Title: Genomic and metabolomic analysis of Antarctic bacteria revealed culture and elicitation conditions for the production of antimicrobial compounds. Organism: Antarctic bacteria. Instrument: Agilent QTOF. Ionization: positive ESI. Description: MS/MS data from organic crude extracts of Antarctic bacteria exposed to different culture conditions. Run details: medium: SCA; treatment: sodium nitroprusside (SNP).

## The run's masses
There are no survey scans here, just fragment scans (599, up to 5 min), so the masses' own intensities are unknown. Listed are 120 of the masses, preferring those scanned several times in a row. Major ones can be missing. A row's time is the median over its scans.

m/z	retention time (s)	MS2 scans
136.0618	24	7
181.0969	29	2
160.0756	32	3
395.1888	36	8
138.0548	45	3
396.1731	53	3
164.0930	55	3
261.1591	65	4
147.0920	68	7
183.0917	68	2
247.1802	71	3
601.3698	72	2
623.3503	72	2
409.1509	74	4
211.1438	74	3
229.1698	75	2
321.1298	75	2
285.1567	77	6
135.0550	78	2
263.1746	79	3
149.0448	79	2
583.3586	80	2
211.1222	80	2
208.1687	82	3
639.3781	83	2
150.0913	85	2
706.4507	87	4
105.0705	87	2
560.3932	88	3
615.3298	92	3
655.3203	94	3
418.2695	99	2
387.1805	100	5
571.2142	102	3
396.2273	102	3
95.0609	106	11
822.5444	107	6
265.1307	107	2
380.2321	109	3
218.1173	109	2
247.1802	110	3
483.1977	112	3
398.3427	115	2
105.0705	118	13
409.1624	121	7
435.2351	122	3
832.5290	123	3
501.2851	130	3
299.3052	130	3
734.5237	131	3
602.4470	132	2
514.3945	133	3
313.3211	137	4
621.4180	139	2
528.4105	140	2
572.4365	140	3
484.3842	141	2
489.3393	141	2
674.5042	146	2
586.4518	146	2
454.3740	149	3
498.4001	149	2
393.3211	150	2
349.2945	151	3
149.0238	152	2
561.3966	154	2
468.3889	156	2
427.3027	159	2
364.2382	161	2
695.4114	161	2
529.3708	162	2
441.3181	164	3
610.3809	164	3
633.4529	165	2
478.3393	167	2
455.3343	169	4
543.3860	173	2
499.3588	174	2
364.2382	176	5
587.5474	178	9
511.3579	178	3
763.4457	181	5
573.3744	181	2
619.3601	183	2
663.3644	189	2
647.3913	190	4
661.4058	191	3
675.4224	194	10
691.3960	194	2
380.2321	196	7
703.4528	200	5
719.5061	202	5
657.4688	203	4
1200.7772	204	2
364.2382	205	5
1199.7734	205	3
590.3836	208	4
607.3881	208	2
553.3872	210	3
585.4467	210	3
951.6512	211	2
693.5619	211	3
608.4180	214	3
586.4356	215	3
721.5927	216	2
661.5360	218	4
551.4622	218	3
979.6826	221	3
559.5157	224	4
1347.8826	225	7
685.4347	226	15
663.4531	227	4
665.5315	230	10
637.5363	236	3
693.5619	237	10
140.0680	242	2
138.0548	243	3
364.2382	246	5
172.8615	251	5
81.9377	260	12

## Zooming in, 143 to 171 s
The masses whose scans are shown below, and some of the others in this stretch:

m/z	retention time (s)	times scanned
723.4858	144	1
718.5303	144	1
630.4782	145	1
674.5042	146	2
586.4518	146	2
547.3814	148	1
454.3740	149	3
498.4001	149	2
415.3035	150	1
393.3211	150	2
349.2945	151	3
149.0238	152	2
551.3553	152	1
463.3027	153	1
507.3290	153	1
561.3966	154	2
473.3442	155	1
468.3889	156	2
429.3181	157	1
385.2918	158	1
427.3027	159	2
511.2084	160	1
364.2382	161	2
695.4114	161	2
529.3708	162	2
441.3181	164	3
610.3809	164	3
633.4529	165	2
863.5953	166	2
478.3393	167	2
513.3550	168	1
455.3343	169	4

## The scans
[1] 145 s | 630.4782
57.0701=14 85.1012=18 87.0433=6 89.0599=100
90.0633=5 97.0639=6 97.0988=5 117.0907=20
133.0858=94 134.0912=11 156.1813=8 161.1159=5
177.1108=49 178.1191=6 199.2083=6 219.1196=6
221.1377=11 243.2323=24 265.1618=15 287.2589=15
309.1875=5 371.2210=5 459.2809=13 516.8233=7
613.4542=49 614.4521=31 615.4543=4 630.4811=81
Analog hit: Polidocanol | CCCCCCCCCCCCOCCOCCOCCOCCOCCOCCOCCOCCOCCO | [M+NH4]+ | delta +30.0106 | +CH2O. Ion C31H68NO11+, neutral C31H64O11. The scaffold is a hypothesis.
Peak assignments: 57.0701 C4H9+; 85.1012 C6H13+; 87.0433 C4H7O2+; 89.0599 C4H9O2+; 117.0907 C6H13O2+; 133.0858 C6H13O3+; 161.1159 C8H17O3+; 177.1108 C8H17O4+; 221.1377 C10H21O5+; 243.2323 C15H31O2+; 265.1618 C12H25O6+; 287.2589 C17H35O3+; 309.1875 C14H29O7+; 613.4542 C31H65O11+; 630.4811 C31H68NO11+ (precursor)

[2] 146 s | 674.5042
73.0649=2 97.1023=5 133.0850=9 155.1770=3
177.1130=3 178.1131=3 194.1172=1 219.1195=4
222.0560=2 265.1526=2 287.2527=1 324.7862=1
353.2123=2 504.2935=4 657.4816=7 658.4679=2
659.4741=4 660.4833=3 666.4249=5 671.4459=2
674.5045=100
Best ion formula, uncertain: C33H72NO12+. This scan alone may not settle the call.

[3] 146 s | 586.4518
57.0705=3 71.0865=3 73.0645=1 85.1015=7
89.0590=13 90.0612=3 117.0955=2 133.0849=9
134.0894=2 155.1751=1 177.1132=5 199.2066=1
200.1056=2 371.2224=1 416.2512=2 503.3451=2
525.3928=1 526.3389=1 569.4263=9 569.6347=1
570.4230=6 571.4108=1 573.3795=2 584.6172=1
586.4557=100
Composition C29H64NO10+; not identified further. (p = 1.00). Likely class: Organooxygen compounds.
Peak assignments: 57.0705 C4H9+; 71.0865 C5H11+; 73.0645 C4H9O+; 85.1015 C6H13+; 89.0590 C4H9O2+; 133.0849 C6H13O3+; 177.1132 C8H17O4+; 199.2066 C13H27O+; 200.1056 C13H14NO+; 416.2512 C17H38NO10+; 525.3928 C27H57O9+; 569.4263 C29H61O10+; 570.4230 C28H60NO10+; 586.4557 C29H64NO10+ (precursor)

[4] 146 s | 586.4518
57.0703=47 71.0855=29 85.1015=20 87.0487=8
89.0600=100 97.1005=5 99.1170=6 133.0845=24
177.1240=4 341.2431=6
[M+NH4]+ of C29H60O10; a weak lead is CCCCCCCCCCCOCCOCCOCCOCCOCCOCCOCCOCCOCCO or something close to it. (p = 0.51).
Peak assignments: 57.0703 C4H9+; 71.0855 C5H11+; 85.1015 C6H13+; 89.0600 C4H9O2+; 97.1005 C7H13+; 99.1170 C7H15+; 133.0845 C6H13O3+

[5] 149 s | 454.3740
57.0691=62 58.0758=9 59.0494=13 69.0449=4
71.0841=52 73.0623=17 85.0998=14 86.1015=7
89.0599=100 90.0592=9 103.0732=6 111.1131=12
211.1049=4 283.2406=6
[M+NH4]+ of C23H48O7; a weak lead is CCCCCCCCCCCOCCOCCOCCOCCOCCOCCO or something close to it. (p = 0.52). Likely class: Organooxygen compounds.
Peak assignments: 57.0691 C4H9+; 59.0494 C3H7O+; 71.0841 C5H11+; 85.0998 C6H13+; 89.0599 C4H9O2+

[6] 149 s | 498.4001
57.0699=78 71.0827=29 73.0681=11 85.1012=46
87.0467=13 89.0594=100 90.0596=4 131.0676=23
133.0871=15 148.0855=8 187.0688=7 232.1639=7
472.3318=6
[M+NH4]+ of C25H52O8; a weak lead is CCCCCCCCCCCOCCOCCOCCOCCOCCOCCOCCO or something close to it. (p = 0.51). Likely class: Organooxygen compounds.
Peak assignments: 57.0699 C4H9+; 85.1012 C6H13+; 89.0594 C4H9O2+; 133.0871 C6H13O3+

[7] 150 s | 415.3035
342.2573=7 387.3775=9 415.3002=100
Composition C21H44NaO6+; not identified further. This ion alone may not settle the call.

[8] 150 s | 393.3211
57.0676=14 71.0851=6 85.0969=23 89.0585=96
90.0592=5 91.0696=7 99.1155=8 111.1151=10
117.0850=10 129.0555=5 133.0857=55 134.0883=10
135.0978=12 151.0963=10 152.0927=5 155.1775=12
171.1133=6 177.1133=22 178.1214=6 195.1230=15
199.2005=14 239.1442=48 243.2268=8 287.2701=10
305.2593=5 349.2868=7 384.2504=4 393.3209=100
Ion C21H45O6+, likely [M+H]+ of C21H44O6; structure open. (p = 0.94).
Peak assignments: 71.0851 C5H11+; 99.1155 C7H15+; 111.1151 C8H15+; 129.0555 C6H9O3+; 151.0963 C6H15O4+; 155.1775 C11H23+; 195.1230 C8H19O5+; 393.3209 C21H45O6+ (precursor)
Structure candidates for C21H44O6 [M+H]+, most likely first: 2-[2-[2-[2-(2-undecoxyethoxy)ethoxy]ethoxy]ethoxy]ethanol, CCCCCCCCCCCOCCOCCOCCOCCOCCO, p=46%; CC(C)CCCCCCCCOCCOCCOCCOCCOCCO, p=8%; not listed, p=46%

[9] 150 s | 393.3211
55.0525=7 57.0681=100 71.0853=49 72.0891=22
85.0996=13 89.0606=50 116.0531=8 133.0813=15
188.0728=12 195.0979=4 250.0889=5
[M+H]+ of C21H44O6; a weak lead is 2-[2-[2-[2-(2-undecoxyethoxy)ethoxy]ethoxy]ethoxy]ethanol, CCCCCCCCCCCOCCOCCOCCOCCOCCO or something close to it. (p = 0.66). Likely class: Organooxygen compounds.
Peak assignments: 55.0525 C4H7+; 57.0681 C4H9+; 71.0853 C5H11+; 85.0996 C6H13+

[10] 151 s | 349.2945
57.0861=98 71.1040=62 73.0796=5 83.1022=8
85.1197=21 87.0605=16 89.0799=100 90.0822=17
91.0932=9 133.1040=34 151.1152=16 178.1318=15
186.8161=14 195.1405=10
Composition C19H41O5+; not identified further. This scan alone may not settle the call. Much of the strong signal is not assigned to this ion.

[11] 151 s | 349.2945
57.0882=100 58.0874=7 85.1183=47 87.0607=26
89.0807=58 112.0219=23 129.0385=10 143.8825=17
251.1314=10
Composition C19H41O5+; not identified further. This scan alone may not settle the call. Much of the strong signal is not assigned to this ion.

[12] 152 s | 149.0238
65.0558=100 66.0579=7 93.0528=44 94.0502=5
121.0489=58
Best ion formula, uncertain: C8H5O3+. This scan alone may not settle the call. Much of the strong signal is not assigned to this ion.

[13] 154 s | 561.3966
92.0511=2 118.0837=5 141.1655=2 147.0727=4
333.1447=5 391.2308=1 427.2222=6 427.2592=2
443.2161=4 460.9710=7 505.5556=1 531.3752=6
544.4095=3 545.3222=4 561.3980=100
Best ion formula, uncertain: C28H58NaO9+. This ion alone may not settle the call.

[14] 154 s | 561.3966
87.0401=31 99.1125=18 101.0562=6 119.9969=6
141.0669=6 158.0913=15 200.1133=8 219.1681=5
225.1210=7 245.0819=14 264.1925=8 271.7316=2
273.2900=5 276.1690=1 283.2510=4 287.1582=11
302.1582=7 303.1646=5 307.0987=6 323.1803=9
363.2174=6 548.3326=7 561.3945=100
Best ion formula, uncertain: C28H58NaO9+. This ion alone may not settle the call.

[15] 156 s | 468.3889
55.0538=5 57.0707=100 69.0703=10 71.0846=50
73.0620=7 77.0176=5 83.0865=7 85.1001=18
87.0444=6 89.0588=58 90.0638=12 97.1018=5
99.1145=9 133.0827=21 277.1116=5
[M+NH4]+ of C24H50O7; a weak lead is Hexaethylene glycol monododecyl ether, CCCCCCCCCCCCOCCOCCOCCOCCOCCOCCO or something close to it. (p = 0.56). Likely class: Organooxygen compounds.
Peak assignments: 55.0538 C4H7+; 57.0707 C4H9+; 69.0703 C5H9+; 71.0846 C5H11+; 83.0865 C6H11+; 85.1001 C6H13+; 87.0444 C4H7O2+; 97.1018 C7H13+

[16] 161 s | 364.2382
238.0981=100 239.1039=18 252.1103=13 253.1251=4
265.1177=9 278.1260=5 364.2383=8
Best ion formula, uncertain: C23H30N3O+. This scan alone may not settle the call. (p = 0.81).
Peak assignments: 238.0981 C14H12N3O+; 252.1103 C15H14N3O+; 278.1260 C17H16N3O+; 364.2383 C23H30N3O+ (precursor)

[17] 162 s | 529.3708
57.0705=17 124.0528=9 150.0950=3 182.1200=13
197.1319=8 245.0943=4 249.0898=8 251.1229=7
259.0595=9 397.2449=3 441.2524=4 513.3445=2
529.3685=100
Best ion formula, uncertain: C29H53O8+. This ion alone may not settle the call.

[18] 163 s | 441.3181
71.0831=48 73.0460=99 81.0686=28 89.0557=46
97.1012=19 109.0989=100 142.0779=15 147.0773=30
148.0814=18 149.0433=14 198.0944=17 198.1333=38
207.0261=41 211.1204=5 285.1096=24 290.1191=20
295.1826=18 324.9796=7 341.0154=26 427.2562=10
Likely siloxane background ion. This scan alone may not settle the call. (p = 0.93)

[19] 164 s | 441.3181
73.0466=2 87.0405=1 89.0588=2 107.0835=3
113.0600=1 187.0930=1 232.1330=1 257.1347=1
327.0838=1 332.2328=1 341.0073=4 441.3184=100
Likely siloxane background ion. This scan alone may not settle the call. (p = 0.93)

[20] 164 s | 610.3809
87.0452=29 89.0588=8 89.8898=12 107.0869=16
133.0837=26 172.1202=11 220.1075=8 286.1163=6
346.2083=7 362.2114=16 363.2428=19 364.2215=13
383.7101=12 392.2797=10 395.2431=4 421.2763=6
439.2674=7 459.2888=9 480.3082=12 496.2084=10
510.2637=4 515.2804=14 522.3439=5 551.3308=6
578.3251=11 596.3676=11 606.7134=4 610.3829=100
Best ion formula, uncertain: C29H56NO12+. This spectrum alone may not be enough to confirm it.

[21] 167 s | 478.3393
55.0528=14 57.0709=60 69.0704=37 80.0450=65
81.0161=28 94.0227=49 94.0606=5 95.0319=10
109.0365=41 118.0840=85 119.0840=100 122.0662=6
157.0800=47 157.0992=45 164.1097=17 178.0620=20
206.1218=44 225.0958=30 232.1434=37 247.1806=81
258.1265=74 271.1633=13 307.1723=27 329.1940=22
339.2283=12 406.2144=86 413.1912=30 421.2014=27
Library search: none. Formula: undetermined. Small ions: 69.0704 C5H9+, 57.0709 C4H9+, 55.0528 C4H7+.

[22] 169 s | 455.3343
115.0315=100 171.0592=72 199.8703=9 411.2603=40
Best ion formula, uncertain: C24H48NaO6+. This scan alone may not settle the call. Much of the strong signal is not assigned to this ion.

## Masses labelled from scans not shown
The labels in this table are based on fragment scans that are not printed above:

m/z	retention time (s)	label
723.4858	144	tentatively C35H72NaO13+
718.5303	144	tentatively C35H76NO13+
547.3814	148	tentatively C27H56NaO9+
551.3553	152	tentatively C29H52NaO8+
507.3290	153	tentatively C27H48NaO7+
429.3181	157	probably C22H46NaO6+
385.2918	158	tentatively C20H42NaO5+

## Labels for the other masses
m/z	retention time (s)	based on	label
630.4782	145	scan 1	probably C31H64O11 [M+NH4]+
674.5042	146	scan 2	tentatively C33H72NO12+
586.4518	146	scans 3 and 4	tentatively CCCCCCCCCCCOCCOCCOCCOCCOCCOCCOCCOCCOCCO or an isomer, C29H60O10 [M+NH4]+, usually a lab contaminant
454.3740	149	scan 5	tentatively CCCCCCCCCCCOCCOCCOCCOCCOCCOCCO or an isomer, C23H48O7 [M+NH4]+, usually a lab contaminant
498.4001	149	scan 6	tentatively CCCCCCCCCCCOCCOCCOCCOCCOCCOCCOCCO or an isomer, C25H52O8 [M+NH4]+, usually a lab contaminant
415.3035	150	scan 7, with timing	probably [M+Na]+ of the molecule that gives 393.3211 (C21H44O6), usually a lab contaminant
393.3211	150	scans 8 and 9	tentatively 2-[2-[2-[2-(2-undecoxyethoxy)ethoxy]ethoxy]ethoxy]ethanol or an isomer, C21H44O6 [M+H]+, usually a lab contaminant
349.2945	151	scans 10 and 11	probably C19H41O5+ (the spectrum may be mixed)
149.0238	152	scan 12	tentatively C8H5O3+ (the spectrum may be mixed)
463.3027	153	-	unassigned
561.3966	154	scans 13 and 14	tentatively C28H58NaO9+
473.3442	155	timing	probably [M+Na]+ of the molecule that gives 468.3889 (tentatively Hexaethylene glycol monododecyl ether or an isomer), usually a lab contaminant
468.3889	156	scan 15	tentatively Hexaethylene glycol monododecyl ether or an isomer, C24H50O7 [M+NH4]+, usually a lab contaminant
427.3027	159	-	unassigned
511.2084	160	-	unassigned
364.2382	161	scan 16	tentatively C23H30N3O+
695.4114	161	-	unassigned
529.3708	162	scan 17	tentatively C29H53O8+
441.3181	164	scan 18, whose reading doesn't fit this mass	unassigned
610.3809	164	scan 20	tentatively C29H56NO12+
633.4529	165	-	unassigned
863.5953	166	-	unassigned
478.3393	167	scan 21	unassigned
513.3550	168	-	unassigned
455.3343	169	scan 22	tentatively C24H48NaO6+ (the spectrum may be mixed)

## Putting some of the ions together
- At 150 s, 2 masses probably come from one molecule, tentatively 2-[2-[2-[2-(2-undecoxyethoxy)ethoxy]ethoxy]ethoxy]ethanol or an isomer (C21H44O6), usually a lab contaminant: 393.3211 [M+H]+ and 415.3035 [M+Na]+.
- At 156 s, 2 masses probably come from one molecule, tentatively Hexaethylene glycol monododecyl ether or an isomer (C24H50O7), usually a lab contaminant: 468.3889 [M+NH4]+ and 473.3442 [M+Na]+.